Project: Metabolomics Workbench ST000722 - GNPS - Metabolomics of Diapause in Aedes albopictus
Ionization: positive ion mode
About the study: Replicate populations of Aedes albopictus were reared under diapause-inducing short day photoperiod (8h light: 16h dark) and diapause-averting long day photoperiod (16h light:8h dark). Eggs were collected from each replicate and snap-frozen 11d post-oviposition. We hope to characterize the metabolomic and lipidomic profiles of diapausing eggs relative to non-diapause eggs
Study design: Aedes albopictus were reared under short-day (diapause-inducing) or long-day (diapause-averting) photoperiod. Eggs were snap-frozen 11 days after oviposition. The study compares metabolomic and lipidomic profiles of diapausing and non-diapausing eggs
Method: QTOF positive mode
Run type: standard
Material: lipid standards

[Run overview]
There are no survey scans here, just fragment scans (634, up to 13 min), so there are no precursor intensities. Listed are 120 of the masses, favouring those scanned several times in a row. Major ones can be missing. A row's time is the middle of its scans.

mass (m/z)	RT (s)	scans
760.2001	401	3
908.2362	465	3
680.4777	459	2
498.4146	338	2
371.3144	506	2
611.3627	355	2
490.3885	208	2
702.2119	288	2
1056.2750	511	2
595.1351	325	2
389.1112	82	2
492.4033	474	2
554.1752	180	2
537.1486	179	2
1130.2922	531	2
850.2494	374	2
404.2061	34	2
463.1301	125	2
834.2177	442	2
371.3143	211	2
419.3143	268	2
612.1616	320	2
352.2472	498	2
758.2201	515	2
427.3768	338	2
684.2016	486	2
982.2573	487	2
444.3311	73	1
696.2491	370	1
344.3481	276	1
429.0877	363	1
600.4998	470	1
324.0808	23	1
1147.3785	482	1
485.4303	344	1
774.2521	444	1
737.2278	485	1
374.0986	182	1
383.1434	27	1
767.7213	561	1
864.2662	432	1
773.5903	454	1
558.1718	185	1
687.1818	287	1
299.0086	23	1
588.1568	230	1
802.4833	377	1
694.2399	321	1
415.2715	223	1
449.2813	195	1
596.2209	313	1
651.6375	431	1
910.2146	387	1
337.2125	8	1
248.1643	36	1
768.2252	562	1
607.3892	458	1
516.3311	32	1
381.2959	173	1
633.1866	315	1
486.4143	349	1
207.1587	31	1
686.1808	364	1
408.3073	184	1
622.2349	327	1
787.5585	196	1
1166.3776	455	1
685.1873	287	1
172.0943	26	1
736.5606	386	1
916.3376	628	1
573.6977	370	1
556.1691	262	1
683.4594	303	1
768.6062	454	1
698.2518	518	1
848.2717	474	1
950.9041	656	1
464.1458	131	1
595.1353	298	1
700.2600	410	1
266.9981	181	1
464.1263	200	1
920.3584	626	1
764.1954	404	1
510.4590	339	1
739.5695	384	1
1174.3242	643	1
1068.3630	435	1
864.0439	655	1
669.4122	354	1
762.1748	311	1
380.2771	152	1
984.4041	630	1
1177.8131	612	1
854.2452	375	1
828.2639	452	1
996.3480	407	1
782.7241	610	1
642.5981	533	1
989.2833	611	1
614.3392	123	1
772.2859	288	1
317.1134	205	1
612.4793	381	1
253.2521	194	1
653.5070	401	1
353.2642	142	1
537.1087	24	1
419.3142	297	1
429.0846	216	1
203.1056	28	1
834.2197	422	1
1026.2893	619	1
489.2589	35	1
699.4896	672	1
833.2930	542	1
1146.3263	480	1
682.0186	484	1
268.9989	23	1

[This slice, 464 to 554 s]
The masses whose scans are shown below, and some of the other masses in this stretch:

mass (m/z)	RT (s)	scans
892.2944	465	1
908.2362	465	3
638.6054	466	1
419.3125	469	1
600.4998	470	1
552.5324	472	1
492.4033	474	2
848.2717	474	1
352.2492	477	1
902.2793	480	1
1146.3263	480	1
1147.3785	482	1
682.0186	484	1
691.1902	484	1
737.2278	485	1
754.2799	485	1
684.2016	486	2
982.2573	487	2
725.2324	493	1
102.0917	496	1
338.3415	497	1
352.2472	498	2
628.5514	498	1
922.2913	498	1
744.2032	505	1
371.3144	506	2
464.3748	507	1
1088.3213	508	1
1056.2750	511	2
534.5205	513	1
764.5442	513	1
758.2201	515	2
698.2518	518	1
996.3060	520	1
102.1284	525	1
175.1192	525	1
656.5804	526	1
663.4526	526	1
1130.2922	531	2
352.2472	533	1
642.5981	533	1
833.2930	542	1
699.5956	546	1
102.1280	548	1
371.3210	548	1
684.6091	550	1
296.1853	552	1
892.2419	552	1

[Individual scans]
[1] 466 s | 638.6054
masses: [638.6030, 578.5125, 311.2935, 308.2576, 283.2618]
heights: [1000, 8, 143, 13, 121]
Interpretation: Ion formula probably C40H80NO4+. This scan alone may not settle the call. (p = 0.81).
Fragment ions:
  283.2618 C18H35O2+
  308.2576 C19H34NO2+
  311.2935 C20H39O2+
  638.6030 C40H80NO4+ precursor

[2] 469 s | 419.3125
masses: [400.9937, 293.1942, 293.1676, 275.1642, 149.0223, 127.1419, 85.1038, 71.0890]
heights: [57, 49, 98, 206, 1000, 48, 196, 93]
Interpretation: Ion formula probably C26H43O4+. (p = 0.82). Class: Benzene and substituted derivatives. This scan alone may not settle the call.
Fragment ions:
  149.0223 C8H5O3+
  275.1642 C17H23O3+

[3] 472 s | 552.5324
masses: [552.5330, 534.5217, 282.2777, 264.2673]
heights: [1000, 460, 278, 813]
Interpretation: Lipid: Cer 18:1;O2/17:0 (C35H69NO3, [M+H]+).
Fragment ions:
  264.2673 C18H34N+
  282.2777 C18H36NO+
  534.5217 C35H68NO2+ loss of H2O
  552.5330 C35H70NO3+ precursor

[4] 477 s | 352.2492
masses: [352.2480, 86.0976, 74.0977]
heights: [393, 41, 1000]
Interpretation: Ion formula probably C20H34NO4+. This scan alone may not settle the call.

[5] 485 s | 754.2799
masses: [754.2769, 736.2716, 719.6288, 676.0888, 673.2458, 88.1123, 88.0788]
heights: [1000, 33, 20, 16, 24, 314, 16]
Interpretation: Formula candidates: C37H44N3O14+ 0.31; C42H44NO12+ 0.28. Mass differences fit H2O to 736.2716. Small ions: 88.1123 C5H14N+.

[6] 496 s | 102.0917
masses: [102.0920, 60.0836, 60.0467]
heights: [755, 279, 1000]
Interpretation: Ion formula probably C5H12NO+.

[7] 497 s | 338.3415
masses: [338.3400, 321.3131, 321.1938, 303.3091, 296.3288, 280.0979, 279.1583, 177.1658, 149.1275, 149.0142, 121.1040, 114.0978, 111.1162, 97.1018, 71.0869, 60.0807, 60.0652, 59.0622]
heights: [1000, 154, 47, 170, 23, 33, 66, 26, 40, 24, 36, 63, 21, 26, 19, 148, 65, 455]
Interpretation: Ion formula probably C22H44NO+. The call may need more than this one scan.

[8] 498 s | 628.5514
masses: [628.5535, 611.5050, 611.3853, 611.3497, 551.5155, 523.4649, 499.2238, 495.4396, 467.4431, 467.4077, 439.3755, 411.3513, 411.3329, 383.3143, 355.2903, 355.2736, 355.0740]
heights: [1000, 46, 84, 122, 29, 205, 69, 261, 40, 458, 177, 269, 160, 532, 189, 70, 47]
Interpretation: Composition C37H74NO6+; not identified further. (p = 1.00).
Fragment ions:
  383.3143 C23H43O4+
  439.3755 C27H51O4+
  467.4077 C29H55O4+
  467.4431 C30H59O3+
  495.4396 C31H59O4+
  628.5535 C37H74NO6+ precursor

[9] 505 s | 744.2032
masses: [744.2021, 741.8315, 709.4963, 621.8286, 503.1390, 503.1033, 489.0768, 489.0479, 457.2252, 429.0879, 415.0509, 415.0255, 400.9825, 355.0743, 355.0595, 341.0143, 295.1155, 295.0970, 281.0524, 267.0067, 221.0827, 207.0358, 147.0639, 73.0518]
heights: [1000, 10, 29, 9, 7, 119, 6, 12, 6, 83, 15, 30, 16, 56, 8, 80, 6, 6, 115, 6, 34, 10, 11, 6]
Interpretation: Reads as siloxane background ion. (p = 0.95)

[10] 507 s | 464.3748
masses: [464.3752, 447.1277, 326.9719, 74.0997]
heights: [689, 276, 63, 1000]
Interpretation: Ion formula probably C28H50NO4+. This scan alone may not settle the call.

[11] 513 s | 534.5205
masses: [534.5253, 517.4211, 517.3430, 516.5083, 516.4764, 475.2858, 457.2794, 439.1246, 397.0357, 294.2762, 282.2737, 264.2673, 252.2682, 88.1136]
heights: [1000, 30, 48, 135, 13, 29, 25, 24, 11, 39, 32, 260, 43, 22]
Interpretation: [M+H-H2O]+ of Cer 18:1;O2/17:0, C35H69NO3 (rule-based lipid annotation). Double-bond positions are not determined.
Fragment ions:
  252.2682 C17H34N+
  264.2673 C18H34N+
  534.5253 C35H68NO2+ precursor

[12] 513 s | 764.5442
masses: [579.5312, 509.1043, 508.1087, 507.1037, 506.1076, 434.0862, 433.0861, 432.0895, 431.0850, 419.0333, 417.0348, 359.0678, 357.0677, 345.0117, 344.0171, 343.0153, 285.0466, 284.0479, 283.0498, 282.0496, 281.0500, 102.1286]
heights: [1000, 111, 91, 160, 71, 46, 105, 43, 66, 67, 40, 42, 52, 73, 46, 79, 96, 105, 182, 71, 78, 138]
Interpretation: Fragments are those of a phosphatidylserine. Mass fits PS 34:0, C40H78NO10P, as [M+H]+.
Fragment ions:
  102.1286 C6H16N+
  283.0498 C16H12O3P+
  579.5312 C37H71O4+

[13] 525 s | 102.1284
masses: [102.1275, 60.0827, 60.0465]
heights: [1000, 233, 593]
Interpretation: Ion formula probably C6H16N+.

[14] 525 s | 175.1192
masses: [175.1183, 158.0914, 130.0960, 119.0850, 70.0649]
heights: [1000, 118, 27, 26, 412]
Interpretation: [M+H]+ of C6H14N4O2; best candidate, uncertain: Arginine, NC(N)=NCCCC(N)C(=O)O. (p = 0.66).
Fragment ions:
  70.0649 C4H8N+
  158.0914 C6H12N3O2+ loss of NH3
  175.1183 C6H15N4O2+ precursor
Ranked candidates for C6H14N4O2 [M+H]+:
  Arginine, NC(N)=NCCCC(N)C(=O)O: 0.66
  none of these: 0.34

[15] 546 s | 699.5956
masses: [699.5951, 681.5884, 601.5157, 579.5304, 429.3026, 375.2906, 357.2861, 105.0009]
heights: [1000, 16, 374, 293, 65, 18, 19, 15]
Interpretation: Reads as inorganic or metal-containing ion. (p = 0.80)

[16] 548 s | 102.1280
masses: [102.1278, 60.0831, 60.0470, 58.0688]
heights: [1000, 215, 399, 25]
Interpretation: Ion formula probably C6H16N+.

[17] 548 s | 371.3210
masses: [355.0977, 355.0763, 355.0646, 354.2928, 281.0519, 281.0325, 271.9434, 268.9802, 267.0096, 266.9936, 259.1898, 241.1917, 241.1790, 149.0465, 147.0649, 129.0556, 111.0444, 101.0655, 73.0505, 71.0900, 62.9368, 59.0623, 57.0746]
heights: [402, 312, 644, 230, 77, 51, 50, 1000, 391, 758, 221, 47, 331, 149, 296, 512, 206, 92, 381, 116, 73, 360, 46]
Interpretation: Mass differences fit NH3 to 354.2928. Small ions: 111.0444 C6H7O2+.

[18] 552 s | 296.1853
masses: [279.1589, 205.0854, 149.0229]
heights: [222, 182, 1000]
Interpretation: Likely Dibutyl phthalate, CCCCOC(=O)c1ccccc1C(=O)OCCCC or a close isomer (C16H22O4, [M+NH4]+). (p = 0.90).
Fragment ions:
  149.0229 C8H5O3+
  279.1589 C16H23O4+ loss of NH3
Ranked candidates for C16H22O4 [M+NH4]+:
  Dibutyl phthalate, CCCCOC(=O)c1ccccc1C(=O)OCCCC: 0.45
  Diisobutyl phthalate, CC(C)COC(=O)c1ccccc1C(=O)OCC(C)C: 0.03
  none of these: 0.52

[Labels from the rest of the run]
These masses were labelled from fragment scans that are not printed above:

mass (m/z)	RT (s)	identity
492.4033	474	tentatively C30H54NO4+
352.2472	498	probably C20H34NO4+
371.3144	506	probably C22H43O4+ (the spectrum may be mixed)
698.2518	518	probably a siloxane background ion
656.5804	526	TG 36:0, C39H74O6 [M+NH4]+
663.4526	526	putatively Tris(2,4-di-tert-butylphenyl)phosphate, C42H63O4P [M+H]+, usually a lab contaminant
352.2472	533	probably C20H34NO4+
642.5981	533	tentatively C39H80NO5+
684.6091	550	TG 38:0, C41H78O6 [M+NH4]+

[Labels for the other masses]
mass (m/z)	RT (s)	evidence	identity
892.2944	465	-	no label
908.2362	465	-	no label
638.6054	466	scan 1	tentatively C40H80NO4+
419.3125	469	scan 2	tentatively C26H43O4+
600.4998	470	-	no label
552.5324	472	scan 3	Cer 18:1;O2/17:0, C35H69NO3 [M+H]+
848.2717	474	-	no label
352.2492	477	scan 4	tentatively C20H34NO4+
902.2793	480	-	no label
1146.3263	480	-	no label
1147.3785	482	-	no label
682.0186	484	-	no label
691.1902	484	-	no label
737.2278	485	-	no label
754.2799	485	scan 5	no label
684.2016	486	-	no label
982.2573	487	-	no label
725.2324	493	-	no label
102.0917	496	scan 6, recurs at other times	tentatively C5H12NO+ (perhaps background, or a peak's tail)
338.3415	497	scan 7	tentatively C22H44NO+
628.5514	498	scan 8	C37H74NO6+
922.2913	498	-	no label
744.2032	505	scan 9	probably a siloxane background ion
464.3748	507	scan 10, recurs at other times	tentatively C28H50NO4+ (perhaps background, or a peak's tail)
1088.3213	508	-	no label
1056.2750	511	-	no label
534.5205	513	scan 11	Cer 18:1;O2/17:0, C35H69NO3 [M+H-H2O]+
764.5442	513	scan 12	PS 34:0, C40H78NO10P [M+H]+
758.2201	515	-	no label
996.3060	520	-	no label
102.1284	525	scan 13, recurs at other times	tentatively C6H16N+ (perhaps background, or a peak's tail)
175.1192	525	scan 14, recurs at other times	tentatively Arginine, C6H14N4O2 [M+H]+ (perhaps background, or a peak's tail)
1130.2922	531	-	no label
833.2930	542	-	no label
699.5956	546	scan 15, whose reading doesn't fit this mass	no label
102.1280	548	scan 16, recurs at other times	tentatively C6H16N+ (perhaps background, or a peak's tail)
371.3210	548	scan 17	no label
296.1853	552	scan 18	likely Dibutyl phthalate or an isomer, C16H22O4 [M+NH4]+, usually a lab contaminant
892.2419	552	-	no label